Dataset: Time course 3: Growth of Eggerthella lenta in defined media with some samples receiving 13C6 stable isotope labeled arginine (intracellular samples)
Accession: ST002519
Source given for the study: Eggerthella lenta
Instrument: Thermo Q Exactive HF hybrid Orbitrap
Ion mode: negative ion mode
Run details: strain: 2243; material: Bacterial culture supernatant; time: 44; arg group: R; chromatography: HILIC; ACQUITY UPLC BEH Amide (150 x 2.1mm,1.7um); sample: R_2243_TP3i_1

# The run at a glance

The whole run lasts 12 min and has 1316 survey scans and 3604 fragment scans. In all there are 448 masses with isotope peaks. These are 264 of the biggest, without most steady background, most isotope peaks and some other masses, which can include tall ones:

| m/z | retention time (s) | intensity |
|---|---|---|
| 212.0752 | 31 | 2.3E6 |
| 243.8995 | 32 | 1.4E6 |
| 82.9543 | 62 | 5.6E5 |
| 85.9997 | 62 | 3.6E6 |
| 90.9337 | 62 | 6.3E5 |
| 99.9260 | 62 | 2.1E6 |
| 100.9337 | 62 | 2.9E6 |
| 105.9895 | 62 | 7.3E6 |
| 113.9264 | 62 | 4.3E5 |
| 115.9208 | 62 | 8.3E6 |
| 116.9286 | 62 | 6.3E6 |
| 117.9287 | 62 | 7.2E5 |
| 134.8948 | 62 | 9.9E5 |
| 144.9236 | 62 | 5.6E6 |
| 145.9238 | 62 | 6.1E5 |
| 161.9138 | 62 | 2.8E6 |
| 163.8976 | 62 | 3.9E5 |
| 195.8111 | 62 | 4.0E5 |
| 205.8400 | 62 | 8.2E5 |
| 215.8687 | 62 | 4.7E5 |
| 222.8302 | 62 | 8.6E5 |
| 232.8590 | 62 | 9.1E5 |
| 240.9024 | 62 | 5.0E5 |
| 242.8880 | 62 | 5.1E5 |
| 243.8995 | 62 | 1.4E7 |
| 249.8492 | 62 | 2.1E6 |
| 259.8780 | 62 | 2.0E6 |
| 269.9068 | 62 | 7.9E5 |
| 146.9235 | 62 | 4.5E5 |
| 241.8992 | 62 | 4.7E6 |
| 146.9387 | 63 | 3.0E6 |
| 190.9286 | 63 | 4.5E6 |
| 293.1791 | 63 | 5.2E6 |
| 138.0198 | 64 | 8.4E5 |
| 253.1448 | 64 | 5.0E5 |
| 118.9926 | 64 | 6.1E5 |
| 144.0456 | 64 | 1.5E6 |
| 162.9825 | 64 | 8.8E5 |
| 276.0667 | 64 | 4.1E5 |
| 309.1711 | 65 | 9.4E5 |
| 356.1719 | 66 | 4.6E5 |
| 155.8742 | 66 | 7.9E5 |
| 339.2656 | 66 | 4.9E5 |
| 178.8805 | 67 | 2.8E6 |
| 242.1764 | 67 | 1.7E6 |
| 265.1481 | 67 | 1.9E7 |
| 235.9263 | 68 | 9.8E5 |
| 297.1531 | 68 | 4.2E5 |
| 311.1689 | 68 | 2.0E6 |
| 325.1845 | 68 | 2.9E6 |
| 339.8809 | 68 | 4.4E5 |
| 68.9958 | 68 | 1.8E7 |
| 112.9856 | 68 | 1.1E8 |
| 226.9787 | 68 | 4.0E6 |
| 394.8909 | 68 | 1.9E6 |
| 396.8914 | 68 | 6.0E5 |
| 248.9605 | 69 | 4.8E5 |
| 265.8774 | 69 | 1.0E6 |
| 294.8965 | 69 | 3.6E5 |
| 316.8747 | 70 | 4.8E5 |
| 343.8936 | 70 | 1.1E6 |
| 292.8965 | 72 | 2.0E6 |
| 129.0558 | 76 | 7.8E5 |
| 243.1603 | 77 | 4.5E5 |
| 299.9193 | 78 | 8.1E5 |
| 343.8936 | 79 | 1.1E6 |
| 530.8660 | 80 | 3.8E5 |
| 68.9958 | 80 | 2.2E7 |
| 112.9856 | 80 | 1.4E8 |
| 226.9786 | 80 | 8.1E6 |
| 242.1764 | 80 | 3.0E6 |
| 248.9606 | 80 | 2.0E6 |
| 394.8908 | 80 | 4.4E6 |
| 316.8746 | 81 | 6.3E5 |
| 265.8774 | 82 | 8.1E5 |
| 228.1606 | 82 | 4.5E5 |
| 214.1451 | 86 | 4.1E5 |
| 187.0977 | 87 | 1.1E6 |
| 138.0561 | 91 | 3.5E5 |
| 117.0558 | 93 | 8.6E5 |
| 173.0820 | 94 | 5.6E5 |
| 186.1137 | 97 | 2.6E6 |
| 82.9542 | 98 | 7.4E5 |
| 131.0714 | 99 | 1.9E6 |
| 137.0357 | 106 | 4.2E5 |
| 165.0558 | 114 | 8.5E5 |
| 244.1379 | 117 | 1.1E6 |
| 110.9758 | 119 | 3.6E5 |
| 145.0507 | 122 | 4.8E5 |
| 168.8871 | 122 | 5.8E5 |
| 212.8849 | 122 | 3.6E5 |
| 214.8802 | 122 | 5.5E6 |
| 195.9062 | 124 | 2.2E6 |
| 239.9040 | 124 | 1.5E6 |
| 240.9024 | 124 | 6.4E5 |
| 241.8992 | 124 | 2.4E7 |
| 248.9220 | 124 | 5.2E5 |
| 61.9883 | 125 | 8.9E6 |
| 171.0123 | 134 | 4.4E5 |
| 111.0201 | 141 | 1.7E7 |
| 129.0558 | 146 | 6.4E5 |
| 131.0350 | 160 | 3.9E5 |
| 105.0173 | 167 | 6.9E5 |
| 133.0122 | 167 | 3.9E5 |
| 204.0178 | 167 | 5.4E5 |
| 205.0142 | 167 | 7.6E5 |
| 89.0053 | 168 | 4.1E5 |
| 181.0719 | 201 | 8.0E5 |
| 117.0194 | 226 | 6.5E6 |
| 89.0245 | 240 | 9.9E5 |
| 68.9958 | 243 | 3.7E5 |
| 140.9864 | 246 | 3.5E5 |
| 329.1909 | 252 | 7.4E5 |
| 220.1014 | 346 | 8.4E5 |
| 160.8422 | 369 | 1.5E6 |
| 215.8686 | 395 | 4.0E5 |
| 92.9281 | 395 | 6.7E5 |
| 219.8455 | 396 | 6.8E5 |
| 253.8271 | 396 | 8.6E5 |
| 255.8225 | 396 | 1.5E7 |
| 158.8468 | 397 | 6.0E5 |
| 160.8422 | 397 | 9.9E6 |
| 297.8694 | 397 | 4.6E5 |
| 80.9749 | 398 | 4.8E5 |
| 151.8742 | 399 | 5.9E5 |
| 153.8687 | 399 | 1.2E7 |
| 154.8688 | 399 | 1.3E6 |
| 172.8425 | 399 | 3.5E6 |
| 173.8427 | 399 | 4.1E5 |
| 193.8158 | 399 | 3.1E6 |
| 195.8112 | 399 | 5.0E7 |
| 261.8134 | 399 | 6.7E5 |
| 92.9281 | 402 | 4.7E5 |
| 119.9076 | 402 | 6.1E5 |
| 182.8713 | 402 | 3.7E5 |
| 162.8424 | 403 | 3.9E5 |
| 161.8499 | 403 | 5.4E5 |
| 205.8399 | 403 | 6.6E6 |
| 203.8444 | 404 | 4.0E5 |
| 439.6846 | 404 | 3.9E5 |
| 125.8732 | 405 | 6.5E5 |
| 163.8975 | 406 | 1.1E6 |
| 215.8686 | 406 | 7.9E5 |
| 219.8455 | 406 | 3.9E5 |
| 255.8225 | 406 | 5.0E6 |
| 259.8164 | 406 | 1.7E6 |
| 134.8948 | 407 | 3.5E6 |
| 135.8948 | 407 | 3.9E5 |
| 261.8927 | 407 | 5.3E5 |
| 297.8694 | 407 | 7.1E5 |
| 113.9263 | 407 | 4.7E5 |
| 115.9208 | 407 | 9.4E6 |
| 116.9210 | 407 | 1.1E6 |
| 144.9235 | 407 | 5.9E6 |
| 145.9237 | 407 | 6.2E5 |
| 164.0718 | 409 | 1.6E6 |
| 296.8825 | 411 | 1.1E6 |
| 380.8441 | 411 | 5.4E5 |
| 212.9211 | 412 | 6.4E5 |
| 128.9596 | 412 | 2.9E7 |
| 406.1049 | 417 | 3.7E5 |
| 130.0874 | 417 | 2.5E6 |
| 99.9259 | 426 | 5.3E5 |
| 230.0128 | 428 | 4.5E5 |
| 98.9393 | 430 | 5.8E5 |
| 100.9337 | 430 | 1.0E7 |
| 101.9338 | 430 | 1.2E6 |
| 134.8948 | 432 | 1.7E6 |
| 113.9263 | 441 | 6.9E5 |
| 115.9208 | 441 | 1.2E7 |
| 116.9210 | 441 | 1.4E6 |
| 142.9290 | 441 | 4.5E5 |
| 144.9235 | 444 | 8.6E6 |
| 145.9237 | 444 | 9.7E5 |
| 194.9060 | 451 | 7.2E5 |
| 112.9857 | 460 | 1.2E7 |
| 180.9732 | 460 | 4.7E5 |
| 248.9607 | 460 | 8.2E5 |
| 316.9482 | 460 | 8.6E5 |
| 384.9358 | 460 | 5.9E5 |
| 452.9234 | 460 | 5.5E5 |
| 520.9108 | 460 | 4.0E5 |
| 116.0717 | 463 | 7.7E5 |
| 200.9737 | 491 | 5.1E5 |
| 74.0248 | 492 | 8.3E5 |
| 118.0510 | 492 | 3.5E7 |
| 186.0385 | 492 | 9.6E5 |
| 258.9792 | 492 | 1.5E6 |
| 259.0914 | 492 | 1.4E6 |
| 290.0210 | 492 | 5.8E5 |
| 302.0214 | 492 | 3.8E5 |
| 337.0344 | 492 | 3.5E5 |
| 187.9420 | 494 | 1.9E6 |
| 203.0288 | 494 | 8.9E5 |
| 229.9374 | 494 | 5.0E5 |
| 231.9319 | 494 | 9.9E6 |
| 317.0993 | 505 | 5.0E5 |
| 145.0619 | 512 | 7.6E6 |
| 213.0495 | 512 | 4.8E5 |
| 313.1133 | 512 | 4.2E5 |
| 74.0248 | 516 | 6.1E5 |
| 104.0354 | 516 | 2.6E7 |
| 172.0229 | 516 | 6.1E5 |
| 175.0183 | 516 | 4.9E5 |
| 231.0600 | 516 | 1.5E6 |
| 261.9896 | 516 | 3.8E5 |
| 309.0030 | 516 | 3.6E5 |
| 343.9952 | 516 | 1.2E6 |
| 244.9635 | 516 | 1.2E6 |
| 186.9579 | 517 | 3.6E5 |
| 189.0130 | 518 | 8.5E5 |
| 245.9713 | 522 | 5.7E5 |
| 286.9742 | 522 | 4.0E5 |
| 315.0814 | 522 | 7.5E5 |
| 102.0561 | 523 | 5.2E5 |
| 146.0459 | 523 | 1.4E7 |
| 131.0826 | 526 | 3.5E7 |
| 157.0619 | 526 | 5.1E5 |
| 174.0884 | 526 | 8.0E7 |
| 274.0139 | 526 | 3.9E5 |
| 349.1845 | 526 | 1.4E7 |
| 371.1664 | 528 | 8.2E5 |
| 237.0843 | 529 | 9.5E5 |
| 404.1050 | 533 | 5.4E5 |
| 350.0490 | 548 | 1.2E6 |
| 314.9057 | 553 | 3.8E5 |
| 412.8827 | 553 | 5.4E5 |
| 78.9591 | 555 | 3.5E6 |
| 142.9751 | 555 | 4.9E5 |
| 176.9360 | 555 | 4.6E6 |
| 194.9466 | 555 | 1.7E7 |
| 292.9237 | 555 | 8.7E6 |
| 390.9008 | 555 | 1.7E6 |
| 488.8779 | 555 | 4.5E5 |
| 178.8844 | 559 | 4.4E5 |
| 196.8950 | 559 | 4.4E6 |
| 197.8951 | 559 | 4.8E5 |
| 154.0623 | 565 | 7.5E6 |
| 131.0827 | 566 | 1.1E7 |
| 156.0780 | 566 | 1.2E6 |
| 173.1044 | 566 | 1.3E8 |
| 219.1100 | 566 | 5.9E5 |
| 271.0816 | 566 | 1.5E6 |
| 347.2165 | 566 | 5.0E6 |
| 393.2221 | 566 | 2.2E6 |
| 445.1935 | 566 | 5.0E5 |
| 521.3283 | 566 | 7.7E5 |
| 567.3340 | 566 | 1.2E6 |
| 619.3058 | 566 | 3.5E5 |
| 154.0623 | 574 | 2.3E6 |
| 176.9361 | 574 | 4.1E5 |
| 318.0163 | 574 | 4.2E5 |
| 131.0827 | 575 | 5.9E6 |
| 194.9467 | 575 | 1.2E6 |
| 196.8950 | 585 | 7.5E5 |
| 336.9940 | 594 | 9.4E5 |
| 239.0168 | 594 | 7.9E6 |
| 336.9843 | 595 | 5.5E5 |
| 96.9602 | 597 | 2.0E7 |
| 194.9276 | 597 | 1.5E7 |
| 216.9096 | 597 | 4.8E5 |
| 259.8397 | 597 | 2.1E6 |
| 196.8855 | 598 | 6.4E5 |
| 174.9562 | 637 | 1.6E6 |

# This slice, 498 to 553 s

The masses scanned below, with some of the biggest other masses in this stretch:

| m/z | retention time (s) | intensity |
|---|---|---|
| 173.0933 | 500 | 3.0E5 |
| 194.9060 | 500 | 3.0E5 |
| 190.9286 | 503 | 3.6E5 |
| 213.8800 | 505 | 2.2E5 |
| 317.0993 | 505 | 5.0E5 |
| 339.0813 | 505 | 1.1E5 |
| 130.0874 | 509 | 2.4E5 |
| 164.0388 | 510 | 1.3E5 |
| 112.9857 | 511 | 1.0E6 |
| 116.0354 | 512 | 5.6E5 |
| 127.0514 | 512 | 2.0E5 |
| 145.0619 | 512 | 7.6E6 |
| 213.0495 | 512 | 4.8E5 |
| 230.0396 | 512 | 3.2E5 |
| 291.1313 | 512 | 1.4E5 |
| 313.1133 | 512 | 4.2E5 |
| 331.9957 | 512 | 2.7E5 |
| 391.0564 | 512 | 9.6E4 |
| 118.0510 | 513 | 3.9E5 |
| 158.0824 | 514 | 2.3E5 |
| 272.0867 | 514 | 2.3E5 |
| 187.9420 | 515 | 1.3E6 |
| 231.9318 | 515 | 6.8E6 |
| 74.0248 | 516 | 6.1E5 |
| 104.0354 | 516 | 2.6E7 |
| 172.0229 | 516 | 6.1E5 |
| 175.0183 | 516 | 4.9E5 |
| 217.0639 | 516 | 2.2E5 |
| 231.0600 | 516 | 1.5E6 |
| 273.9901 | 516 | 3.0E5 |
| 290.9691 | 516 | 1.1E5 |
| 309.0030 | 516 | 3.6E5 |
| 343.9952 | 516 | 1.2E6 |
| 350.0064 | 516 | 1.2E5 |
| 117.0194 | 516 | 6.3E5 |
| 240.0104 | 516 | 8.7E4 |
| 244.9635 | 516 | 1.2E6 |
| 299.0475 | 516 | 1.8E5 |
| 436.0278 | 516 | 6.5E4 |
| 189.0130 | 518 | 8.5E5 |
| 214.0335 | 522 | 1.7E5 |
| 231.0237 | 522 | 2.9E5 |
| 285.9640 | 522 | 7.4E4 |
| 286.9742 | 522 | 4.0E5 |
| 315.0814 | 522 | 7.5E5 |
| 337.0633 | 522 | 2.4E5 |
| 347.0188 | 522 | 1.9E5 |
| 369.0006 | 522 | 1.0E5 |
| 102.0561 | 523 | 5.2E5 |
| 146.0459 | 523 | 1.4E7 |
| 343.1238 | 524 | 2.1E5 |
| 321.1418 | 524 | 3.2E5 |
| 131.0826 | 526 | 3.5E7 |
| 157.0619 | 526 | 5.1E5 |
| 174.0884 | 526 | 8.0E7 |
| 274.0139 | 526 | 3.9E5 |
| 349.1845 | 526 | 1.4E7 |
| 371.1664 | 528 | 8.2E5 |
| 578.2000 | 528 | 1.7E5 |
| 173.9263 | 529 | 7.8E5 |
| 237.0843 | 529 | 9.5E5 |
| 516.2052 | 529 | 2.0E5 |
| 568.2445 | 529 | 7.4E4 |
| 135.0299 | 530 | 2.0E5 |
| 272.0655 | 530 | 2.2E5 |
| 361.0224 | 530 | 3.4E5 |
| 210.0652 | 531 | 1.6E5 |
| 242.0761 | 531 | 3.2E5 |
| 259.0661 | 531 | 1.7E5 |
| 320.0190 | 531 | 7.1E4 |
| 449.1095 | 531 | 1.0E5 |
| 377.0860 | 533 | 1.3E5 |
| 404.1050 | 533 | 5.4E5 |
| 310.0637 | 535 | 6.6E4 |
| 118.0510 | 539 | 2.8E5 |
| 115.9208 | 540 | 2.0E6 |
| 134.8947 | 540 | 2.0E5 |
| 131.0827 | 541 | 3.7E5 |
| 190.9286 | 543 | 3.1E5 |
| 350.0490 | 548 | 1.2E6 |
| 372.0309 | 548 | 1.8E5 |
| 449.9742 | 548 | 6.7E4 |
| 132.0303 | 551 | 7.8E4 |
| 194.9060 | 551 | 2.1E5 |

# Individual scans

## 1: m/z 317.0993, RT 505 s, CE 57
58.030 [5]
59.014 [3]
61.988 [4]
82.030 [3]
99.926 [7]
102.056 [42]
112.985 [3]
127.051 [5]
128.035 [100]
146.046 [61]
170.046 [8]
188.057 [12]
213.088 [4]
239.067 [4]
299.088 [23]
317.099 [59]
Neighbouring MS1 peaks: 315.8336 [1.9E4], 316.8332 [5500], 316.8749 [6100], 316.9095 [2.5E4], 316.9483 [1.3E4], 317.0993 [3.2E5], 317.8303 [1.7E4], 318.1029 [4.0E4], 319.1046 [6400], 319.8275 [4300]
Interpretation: Likely formula C12H18N2O8 ([M-H]-, ion C12H17N2O8-). Class: Carboxylic acids and derivatives.
Chance of each structure for C12H18N2O8 [M-H]-:
CC(=O)NC(CCC(=O)NC(CCC(=O)O)C(=O)O)C(=O)O (in silico), p=14%
CC(=O)NC(CCC(=O)O)C(=O)NC(CCC(=O)O)C(=O)O, p=9%
other, p=77%
Peaks:
m/z 58.030 C2H4NO-
m/z 102.056 C4H8NO2-
m/z 127.051 C5H7N2O2-
m/z 128.035 C5H6NO3-
m/z 146.046 C5H8NO4-
m/z 170.046 C7H8NO4-
m/z 188.057 C7H10NO5-
m/z 299.088 C12H15N2O7-
m/z 317.099 precursor

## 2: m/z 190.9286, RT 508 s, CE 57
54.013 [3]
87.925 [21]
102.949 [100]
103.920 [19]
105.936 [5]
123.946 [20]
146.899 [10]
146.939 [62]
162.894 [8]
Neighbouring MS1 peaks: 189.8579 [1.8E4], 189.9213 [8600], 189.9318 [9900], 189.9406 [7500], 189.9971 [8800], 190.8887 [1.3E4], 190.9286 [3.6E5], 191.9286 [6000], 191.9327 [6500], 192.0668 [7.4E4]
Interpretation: Reads as inorganic or metal-containing ion.

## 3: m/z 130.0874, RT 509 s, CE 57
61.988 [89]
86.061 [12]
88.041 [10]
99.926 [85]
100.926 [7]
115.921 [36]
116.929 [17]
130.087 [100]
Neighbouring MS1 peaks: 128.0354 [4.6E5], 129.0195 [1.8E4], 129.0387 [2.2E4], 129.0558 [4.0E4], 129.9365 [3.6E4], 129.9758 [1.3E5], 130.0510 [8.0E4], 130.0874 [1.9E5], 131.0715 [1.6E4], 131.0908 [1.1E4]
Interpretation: Best ion formula, uncertain: C6H12NO2-. Much of the strong signal is not assigned to this ion. The spectrum may be mixed.

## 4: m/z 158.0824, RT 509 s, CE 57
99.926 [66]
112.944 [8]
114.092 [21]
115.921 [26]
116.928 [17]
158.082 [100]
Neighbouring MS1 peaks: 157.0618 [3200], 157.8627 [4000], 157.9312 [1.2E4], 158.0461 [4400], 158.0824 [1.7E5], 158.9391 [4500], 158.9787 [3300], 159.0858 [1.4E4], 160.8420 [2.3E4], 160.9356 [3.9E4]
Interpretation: Reads as inorganic or metal-containing ion.

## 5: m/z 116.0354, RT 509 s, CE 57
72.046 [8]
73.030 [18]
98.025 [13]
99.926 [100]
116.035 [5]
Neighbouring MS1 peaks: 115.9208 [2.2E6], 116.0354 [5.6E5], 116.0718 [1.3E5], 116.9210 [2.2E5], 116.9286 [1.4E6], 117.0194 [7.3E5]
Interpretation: Composition C4H6NO3-; not identified further. Much of the strong signal is not assigned to this ion. The spectrum may be mixed.

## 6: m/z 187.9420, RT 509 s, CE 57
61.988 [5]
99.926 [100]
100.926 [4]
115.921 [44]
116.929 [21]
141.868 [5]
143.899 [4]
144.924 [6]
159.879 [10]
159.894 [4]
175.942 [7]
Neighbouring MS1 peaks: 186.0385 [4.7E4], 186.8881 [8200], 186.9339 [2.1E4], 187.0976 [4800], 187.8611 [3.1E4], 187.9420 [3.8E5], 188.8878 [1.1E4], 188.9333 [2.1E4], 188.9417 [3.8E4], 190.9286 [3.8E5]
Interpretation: Reads as inorganic or metal-containing ion.

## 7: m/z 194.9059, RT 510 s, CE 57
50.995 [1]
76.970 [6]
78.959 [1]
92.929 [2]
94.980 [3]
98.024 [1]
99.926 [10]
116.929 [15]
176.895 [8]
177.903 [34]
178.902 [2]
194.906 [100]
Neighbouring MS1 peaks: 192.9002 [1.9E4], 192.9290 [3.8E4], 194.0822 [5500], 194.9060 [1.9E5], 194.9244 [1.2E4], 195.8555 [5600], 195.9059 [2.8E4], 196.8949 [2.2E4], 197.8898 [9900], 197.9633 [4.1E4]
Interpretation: Reads as inorganic or metal-containing ion.

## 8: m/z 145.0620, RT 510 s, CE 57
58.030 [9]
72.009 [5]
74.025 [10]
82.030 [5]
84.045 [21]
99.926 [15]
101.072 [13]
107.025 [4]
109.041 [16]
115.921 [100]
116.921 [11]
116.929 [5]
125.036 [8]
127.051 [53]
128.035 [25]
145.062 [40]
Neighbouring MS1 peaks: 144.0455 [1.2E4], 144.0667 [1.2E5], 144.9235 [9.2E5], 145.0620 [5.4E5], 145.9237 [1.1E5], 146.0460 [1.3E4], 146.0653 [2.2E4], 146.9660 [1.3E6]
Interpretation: Likely Glutamine, NC(=O)CCC(N)C(=O)O (C5H10N2O3, [M-H]-). Class: Carboxylic acids and derivatives. The spectrum may be mixed.
Chance of each structure for C5H10N2O3 [M-H]-:
Glutamine, NC(=O)CCC(N)C(=O)O, p=80%
4,4-diamino-5-oxopentanoic acid, NC(N)(C=O)CCC(=O)O, p=4%
2,4-diamino-5-oxopentanoic acid, NC(C=O)CC(N)C(=O)O, p=4%
other, p=12%
Peaks:
m/z 58.030 C2H4NO-
m/z 72.009 C2H2NO2-
m/z 74.025 C2H4NO2- glycinate
m/z 82.030 C4H4NO-
m/z 84.045 C4H6NO-
m/z 101.072 C4H9N2O-
m/z 109.041 C5H5N2O-
m/z 127.051 C5H7N2O2-
m/z 128.035 C5H6NO3-
m/z 145.062 precursor

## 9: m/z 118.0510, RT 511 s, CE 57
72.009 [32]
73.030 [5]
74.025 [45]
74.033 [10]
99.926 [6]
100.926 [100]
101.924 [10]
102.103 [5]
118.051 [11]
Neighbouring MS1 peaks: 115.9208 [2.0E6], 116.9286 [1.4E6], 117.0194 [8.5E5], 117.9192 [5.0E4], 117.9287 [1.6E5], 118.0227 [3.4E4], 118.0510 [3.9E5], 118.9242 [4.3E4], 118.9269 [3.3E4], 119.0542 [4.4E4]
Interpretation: Composition C4H8NO3-; not identified further.

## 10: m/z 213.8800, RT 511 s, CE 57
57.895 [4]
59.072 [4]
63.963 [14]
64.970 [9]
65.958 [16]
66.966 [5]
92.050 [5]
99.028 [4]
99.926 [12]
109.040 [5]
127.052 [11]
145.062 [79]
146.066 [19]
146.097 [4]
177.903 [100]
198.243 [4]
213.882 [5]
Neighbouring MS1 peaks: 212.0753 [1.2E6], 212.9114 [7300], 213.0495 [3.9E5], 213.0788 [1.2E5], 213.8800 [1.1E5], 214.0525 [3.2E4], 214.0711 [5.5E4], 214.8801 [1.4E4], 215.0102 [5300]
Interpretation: Reads as inorganic or metal-containing ion. A better scan would help confirm this.

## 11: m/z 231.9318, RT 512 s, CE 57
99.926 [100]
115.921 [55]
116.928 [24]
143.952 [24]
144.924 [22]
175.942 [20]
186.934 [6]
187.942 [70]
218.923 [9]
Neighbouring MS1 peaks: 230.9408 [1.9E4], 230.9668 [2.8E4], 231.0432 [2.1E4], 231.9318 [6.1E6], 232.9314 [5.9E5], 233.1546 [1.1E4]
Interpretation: Reads as inorganic or metal-containing ion.

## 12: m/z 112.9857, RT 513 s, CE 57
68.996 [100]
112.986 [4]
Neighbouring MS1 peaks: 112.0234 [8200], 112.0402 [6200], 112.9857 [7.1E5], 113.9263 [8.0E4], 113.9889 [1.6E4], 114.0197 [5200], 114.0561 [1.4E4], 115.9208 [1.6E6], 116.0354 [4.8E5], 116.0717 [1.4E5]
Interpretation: Tentatively Trifluoroacetic acid, O=C(O)C(F)(F)F (C2HF3O2, [M-H]-). Class: Carboxylic acids and derivatives.
Chance of each structure for C2HF3O2 [M-H]-:
Trifluoroacetic acid, O=C(O)C(F)(F)F, p=64%
2,2-difluoro-2-hydroxyacetyl fluoride, O=C(F)C(O)(F)F, p=6%
3,3,4-trifluorodioxetane, FC1OOC1(F)F, p=4%
other, p=26%
Peaks:
m/z 68.996 CF3-
m/z 112.986 precursor

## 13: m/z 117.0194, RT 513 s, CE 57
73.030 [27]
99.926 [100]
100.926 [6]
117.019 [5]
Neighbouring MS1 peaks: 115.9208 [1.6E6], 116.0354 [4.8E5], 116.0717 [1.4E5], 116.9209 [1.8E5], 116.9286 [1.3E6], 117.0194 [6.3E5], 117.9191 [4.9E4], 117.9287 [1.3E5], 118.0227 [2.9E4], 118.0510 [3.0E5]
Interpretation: Likely Succinic acid, O=C(O)CCC(=O)O (C4H6O4, [M-H]-). The spectrum may be mixed.

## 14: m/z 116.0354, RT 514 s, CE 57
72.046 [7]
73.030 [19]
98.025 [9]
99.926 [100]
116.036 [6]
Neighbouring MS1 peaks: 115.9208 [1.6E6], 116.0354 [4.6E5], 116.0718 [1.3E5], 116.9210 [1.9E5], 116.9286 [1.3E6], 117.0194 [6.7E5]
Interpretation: Composition C4H6NO3-; not identified further. Much of the strong signal is not assigned to this ion. The spectrum may be mixed.

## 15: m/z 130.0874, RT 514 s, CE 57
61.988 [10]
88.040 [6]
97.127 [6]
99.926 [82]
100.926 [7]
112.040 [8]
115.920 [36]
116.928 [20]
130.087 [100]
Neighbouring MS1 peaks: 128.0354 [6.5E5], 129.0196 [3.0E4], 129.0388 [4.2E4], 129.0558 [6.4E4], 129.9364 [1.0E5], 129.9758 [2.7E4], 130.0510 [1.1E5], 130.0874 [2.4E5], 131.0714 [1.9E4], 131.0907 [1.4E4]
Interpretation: Best ion formula, uncertain: C6H12NO2-. Much of the strong signal is not assigned to this ion.

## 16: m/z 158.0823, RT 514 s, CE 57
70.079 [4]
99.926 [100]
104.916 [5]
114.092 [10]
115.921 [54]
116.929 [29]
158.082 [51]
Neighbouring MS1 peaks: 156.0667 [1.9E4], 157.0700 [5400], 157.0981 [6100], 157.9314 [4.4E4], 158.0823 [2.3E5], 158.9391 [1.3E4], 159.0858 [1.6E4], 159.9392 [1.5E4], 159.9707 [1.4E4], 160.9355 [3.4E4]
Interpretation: Reads as inorganic or metal-containing ion.

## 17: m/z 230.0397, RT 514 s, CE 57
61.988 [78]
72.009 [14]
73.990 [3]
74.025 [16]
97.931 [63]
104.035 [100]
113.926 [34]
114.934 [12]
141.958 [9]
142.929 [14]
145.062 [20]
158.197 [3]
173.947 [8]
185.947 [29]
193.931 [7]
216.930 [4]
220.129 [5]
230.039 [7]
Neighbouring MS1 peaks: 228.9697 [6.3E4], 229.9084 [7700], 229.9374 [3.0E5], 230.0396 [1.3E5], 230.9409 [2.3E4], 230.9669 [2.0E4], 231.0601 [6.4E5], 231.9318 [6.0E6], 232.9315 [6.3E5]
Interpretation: Reads as inorganic or metal-containing ion. The spectrum may be mixed.

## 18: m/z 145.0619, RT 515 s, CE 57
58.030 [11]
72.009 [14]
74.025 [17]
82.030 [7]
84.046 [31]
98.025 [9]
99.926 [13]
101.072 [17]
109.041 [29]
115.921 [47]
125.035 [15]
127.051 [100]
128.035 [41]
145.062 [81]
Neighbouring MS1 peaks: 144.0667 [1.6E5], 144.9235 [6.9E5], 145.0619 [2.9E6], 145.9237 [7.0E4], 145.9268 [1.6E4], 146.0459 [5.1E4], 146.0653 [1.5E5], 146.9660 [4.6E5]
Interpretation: [M-H]-, C5H10N2O3, N=C(O)CCC(N)C(=O)O, Glutamine [level 2] Alternative with the same formula: Ala-gly (CC(N)C(=O)NCC(=O)O).
Peaks:
m/z 58.030 C2H4NO-
m/z 72.009 C2H2NO2-
m/z 74.025 C2H4NO2-
m/z 84.046 C4H6NO-
m/z 98.025 C4H4NO2-
m/z 101.072 C4H9N2O-
m/z 109.041 C5H5N2O-
m/z 127.051 C5H7N2O2-
m/z 128.035 C5H6NO3-
m/z 145.062 precursor

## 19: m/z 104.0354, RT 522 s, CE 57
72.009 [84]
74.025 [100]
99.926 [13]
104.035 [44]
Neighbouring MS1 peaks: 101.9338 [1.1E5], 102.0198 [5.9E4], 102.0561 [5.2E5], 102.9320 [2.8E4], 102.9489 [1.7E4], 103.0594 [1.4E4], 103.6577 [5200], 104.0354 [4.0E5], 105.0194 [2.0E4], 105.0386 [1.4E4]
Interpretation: [M-H]- of C3H7NO3: SERINE, NC(CO)C(=O)O. Class: Carboxylic acids and derivatives.
Chance of each structure for C3H7NO3 [M-H]-:
SERINE, NC(CO)C(=O)O, p=92%
other, p=8%
Peaks:
m/z 72.009 C2H2NO2-
m/z 74.025 C2H4NO2- glycinate
m/z 104.035 precursor

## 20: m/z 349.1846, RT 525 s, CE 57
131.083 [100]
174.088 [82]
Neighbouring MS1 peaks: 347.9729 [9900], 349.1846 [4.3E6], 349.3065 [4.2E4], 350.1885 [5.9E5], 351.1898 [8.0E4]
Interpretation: Composition C12H25N6O6-; not identified further. Class: Carboxylic acids and derivatives.
Peaks:
m/z 131.083 C5H11N2O2-
m/z 174.088 C6H12N3O3-

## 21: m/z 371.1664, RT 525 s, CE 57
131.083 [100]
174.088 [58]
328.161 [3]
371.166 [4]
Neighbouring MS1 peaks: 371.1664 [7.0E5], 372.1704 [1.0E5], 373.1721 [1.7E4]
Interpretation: Composition C12H24N6NaO6-; not identified further. This ion alone may not settle the call.
Peaks:
m/z 131.083 C5H11N2O2-
m/z 174.088 C6H12N3O3-
m/z 371.166 precursor

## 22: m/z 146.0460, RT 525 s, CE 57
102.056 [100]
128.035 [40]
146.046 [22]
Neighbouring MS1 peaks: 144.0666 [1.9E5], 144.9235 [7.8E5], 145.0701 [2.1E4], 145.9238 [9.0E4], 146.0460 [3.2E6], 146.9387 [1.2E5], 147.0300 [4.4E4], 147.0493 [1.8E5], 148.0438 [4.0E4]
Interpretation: [M-H]- of C5H9NO4: glutamic acid, NC(CCC(=O)O)C(=O)O. Class: Carboxylic acids and derivatives.
Chance of each structure for C5H9NO4 [M-H]-:
glutamic acid, NC(CCC(=O)O)C(=O)O, p=96%
other, p=4%
Peaks:
m/z 102.056 C4H8NO2-
m/z 128.035 C5H6NO3-
m/z 146.046 precursor

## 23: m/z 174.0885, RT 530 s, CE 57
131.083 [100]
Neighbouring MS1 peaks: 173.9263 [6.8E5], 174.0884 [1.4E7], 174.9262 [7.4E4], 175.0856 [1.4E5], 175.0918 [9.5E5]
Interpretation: Likely Citrulline, NC(=O)NCCCC(N)C(=O)O (C6H13N3O3, [M-H]-). Class: Carboxylic acids and derivatives.
Chance of each structure for C6H13N3O3 [M-H]-:
Citrulline, NC(=O)NCCCC(N)C(=O)O, p=88%
other, p=12%
Peaks:
m/z 131.083 C5H11N2O2-

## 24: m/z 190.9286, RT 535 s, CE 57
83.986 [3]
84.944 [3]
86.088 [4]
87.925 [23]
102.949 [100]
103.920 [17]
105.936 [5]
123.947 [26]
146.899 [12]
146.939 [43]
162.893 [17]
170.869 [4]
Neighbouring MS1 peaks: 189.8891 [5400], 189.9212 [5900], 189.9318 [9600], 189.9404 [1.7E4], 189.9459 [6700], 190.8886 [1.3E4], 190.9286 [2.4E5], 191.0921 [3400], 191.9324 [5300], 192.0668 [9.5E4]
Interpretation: Reads as inorganic or metal-containing ion.

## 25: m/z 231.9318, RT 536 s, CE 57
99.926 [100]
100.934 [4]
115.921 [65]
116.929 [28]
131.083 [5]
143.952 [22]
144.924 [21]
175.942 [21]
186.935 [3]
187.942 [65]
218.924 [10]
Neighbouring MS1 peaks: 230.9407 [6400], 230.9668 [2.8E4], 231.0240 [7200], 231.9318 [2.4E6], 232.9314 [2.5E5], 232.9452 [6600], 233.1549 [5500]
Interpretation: Reads as inorganic or metal-containing ion.

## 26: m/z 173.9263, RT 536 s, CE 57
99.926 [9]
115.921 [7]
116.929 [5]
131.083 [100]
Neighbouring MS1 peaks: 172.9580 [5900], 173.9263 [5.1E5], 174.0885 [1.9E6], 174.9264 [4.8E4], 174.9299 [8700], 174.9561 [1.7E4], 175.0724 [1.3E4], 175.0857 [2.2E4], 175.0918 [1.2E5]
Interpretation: Reads as metal adduct ion. A better scan would help confirm this. The spectrum may be mixed.

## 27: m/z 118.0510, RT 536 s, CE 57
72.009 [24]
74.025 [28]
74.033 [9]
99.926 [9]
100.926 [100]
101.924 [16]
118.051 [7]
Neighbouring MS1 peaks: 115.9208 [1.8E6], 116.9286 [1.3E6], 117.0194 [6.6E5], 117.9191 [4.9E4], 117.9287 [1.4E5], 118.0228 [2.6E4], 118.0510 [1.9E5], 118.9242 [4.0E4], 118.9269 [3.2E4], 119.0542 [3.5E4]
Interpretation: No confident formula. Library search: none. The spectrum may be mixed.

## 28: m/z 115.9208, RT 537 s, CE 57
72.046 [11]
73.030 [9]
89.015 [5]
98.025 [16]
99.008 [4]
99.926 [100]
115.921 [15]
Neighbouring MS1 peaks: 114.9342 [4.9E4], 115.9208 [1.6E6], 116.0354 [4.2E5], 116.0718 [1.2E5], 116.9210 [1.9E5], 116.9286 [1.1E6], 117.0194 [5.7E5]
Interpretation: No confident formula. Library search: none.

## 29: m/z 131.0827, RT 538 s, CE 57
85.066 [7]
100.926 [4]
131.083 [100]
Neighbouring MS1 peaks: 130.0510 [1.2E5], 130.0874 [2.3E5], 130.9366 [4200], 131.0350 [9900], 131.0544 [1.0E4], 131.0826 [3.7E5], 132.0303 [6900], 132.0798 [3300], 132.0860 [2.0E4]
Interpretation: Composition C5H11N2O2-; not identified further. Possibly formed in the source.

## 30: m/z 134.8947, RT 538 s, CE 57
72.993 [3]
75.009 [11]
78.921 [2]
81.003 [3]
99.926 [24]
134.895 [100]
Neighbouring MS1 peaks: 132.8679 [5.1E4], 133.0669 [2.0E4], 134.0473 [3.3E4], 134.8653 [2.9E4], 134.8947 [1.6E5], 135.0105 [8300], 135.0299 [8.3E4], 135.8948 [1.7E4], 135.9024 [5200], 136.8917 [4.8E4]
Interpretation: No confident formula. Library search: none.

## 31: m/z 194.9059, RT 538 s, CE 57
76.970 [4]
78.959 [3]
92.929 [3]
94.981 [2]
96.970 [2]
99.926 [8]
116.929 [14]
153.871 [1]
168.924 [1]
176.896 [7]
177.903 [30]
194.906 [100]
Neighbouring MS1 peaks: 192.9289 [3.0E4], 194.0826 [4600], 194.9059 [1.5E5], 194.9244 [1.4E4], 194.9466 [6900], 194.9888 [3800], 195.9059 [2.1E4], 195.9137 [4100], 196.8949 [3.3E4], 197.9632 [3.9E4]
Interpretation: Reads as inorganic or metal-containing ion.

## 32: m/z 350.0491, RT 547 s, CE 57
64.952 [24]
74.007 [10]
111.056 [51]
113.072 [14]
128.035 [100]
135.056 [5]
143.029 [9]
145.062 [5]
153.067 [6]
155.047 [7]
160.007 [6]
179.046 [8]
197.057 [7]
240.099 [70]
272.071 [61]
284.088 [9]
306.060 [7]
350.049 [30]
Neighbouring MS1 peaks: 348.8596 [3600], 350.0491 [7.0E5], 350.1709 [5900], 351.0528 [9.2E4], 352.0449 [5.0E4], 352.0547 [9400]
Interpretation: Tentatively NC(CCC(=O)NC1CSSCC(C(=O)O)NC1=O)C(=O)O or a related isomer (C11H17N3O6S2, [M-H]-). Class: Carboxylic acids and derivatives.
Peaks:
m/z 64.952 HS2-
m/z 74.007 C2H4NS-
m/z 111.056 C5H7N2O-
m/z 113.072 C5H9N2O-
m/z 128.035 C5H6NO3-
m/z 135.056 C7H7N2O-
m/z 143.029 C5H7N2OS-
m/z 145.062 C5H9N2O3-
m/z 153.067 C7H9N2O2-
m/z 155.047 C6H7N2O3-
m/z 160.007 C5H6NO3S-
m/z 179.046 C8H7N2O3-
m/z 197.057 C8H9N2O4-
m/z 240.099 C10H14N3O4-
m/z 272.071 C10H14N3O4S-
m/z 284.088 C11H14N3O6-
m/z 306.060 C10H16N3O4S2-
m/z 350.049 precursor

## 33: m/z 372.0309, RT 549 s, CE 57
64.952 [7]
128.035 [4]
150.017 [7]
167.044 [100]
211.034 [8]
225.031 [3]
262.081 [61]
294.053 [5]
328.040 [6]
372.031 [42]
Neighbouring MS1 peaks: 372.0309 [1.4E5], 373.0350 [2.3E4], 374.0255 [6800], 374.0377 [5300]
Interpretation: Elutes with scan 32, and together they fit one molecule, C11H17N3O6S2, as [M-H]- there and [M+Na-2H]- here. Tentatively NC(CCC(=O)NC1CSSCC(C(=O)O)NC1=O)C(=O)O or a related isomer (C11H17N3O6S2, [M+Na-2H]-). This ion alone may not settle the call.
Peaks:
m/z 64.952 HS2-
m/z 167.044 C5H8N2NaO3-
m/z 211.034 C6H8N2NaO5-
m/z 262.081 C10H13N3NaO4-
m/z 294.053 C10H13N3NaO4S-
m/z 328.040 C10H15N3NaO4S2-
m/z 372.031 precursor

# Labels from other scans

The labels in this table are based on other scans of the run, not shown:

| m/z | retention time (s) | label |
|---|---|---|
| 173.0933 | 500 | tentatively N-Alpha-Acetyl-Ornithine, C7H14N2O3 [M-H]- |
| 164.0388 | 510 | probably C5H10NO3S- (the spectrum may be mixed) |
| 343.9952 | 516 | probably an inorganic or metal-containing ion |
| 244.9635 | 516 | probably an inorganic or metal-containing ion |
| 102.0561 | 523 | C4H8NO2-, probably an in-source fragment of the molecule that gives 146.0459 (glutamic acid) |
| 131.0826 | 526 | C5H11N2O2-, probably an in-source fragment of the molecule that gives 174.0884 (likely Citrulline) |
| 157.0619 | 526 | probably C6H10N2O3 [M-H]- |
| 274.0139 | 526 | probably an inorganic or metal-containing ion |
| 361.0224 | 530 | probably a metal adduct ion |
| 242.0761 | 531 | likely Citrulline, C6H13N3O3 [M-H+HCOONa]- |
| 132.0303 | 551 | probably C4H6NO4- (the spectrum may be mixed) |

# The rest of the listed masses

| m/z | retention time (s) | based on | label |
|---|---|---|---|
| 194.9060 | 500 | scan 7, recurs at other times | probably an inorganic or metal-containing ion (perhaps background, or a peak's tail) |
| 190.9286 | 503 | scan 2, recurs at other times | probably an inorganic or metal-containing ion (perhaps background, or a peak's tail) |
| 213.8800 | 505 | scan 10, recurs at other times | probably an inorganic or metal-containing ion (perhaps background, or a peak's tail) |
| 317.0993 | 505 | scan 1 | probably C12H18N2O8 [M-H]- |
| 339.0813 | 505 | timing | probably [M+Na-2H]- of the molecule that gives 317.0993 (C12H18N2O8) |
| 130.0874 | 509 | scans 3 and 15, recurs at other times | tentatively C6H12NO2- (the spectrum may be mixed) (perhaps background, or a peak's tail) |
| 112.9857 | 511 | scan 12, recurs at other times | tentatively Trifluoroacetic acid, C2HF3O2 [M-H]-, usually a lab contaminant (perhaps background, or a peak's tail) |
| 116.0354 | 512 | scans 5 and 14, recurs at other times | probably C4H6NO3- (the spectrum may be mixed) (perhaps background, or a peak's tail) |
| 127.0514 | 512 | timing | probably [M-H-H2O]- of the molecule that gives 145.0619 (likely Glutamine) |
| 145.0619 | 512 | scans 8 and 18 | likely Glutamine, C5H10N2O3 [M-H]- (the spectrum may be mixed) |
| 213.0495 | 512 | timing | probably [M-H+HCOONa]- of the molecule that gives 145.0619 (likely Glutamine) |
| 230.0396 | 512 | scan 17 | probably an inorganic or metal-containing ion |
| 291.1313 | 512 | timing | probably [2M-H]- of the molecule that gives 145.0619 (likely Glutamine) |
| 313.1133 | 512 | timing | probably [2M+Na-2H]- of the molecule that gives 145.0619 (likely Glutamine) |
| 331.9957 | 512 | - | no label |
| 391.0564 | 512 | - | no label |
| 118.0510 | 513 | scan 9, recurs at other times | probably C4H8NO3- (perhaps background, or a peak's tail) |
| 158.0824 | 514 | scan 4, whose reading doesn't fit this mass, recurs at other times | no label (perhaps background, or a peak's tail) |
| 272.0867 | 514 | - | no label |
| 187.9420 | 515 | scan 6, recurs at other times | probably an inorganic or metal-containing ion (perhaps background, or a peak's tail) |
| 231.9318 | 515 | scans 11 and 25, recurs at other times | probably an inorganic or metal-containing ion (perhaps background, or a peak's tail) |
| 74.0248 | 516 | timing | probably an in-source fragment of the molecule that gives 104.0354 (SERINE) |
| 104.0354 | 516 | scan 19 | SERINE, C3H7NO3 [M-H]- |
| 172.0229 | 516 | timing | probably [M-H+HCOONa]- of the molecule that gives 104.0354 (SERINE) |
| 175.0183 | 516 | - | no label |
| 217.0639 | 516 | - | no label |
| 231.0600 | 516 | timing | probably [2M+Na-2H]- of the molecule that gives 104.0354 (SERINE) |
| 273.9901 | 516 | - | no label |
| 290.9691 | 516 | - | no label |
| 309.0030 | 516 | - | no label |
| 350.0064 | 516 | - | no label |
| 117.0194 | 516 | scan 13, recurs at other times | likely Succinic acid, C4H6O4 [M-H]- (the spectrum may be mixed) (perhaps background, or a peak's tail) |
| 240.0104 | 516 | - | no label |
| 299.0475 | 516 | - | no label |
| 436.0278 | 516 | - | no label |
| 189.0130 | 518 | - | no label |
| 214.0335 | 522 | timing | probably [M-H+HCOONa]- of the molecule that gives 146.0459 (glutamic acid) |
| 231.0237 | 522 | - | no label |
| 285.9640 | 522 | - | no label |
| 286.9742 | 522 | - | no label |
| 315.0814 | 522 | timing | probably [2M+Na-2H]- of the molecule that gives 146.0459 (glutamic acid) |
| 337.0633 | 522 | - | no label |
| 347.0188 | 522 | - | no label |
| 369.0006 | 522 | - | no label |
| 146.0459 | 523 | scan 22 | glutamic acid, C5H9NO4 [M-H]- |
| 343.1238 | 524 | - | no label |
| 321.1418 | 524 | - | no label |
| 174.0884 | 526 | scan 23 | likely Citrulline, C6H13N3O3 [M-H]- |
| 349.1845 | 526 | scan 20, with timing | probably [2M-H]- of the molecule that gives 174.0884 (likely Citrulline) |
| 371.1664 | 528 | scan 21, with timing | probably [2M+Na-2H]- of the molecule that gives 242.0761 (likely Citrulline) |
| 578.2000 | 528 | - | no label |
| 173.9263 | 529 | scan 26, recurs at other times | probably a metal adduct ion (perhaps background, or a peak's tail) |
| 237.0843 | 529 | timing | probably [M+NO3]- of the molecule that gives 242.0761 (likely Citrulline) |
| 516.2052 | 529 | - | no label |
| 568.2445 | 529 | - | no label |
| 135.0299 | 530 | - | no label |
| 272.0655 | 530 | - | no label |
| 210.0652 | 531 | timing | probably [M+Cl]- of the molecule that gives 242.0761 (likely Citrulline) |
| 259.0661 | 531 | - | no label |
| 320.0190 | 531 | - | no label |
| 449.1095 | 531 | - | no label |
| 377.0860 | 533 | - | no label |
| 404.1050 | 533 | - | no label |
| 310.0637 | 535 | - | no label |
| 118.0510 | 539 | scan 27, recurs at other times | no label (perhaps background, or a peak's tail) |
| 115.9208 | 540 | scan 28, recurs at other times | no label (perhaps background, or a peak's tail) |
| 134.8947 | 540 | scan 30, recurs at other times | no label (perhaps background, or a peak's tail) |
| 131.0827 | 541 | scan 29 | probably C5H11N2O2- |
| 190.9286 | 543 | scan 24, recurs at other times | probably an inorganic or metal-containing ion (perhaps background, or a peak's tail) |
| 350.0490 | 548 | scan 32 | tentatively NC(CCC(=O)NC1CSSCC(C(=O)O)NC1=O)C(=O)O or an isomer, C11H17N3O6S2 [M-H]- |
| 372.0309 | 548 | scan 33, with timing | probably [M+Na-2H]- of the molecule that gives 350.0490 (tentatively NC(CCC(=O)NC1CSSCC(C(=O)O)NC1=O)C(=O)O or an isomer) |
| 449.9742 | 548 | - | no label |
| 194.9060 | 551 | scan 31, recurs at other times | probably an inorganic or metal-containing ion (perhaps background, or a peak's tail) |

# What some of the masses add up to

- At 505 s, 2 masses probably come from one molecule, C12H18N2O8: 317.0993 [M-H]- and 339.0813 [M+Na-2H]-.
- At 512 s, 5 masses probably come from one molecule, likely Glutamine (C5H10N2O3): 145.0619 [M-H]-, 213.0495 [M-H+HCOONa]-, 127.0514 [M-H-H2O]-, 291.1313 [2M-H]- and 313.1133 [2M+Na-2H]-.
- At 516 s, 4 masses probably come from one molecule, SERINE (C3H7NO3): 104.0354 [M-H]-, 172.0229 [M-H+HCOONa]-, 231.0600 [2M+Na-2H]- and 74.0248 fragment.
- At 523 s, 4 masses probably come from one molecule, glutamic acid (C5H9NO4): 146.0459 [M-H]-, 214.0335 [M-H+HCOONa]-, 315.0814 [2M+Na-2H]- and 102.0561 fragment.
- At 526 s, 3 masses probably come from one molecule, likely Citrulline (C6H13N3O3): 174.0884 [M-H]-, 349.1845 [2M-H]- and 131.0826 fragment.
- At 531 s, 4 masses probably come from one molecule, likely Citrulline (C6H13N3O3): 242.0761 [M-H+HCOONa]-, 210.0652 [M+Cl]-, 237.0843 [M+NO3]- and 371.1664 [2M+Na-2H]-.
- At 548 s, 2 masses probably come from one molecule, tentatively NC(CCC(=O)NC1CSSCC(C(=O)O)NC1=O)C(=O)O or an isomer (C11H17N3O6S2): 350.0490 [M-H]- and 372.0309 [M+Na-2H]-.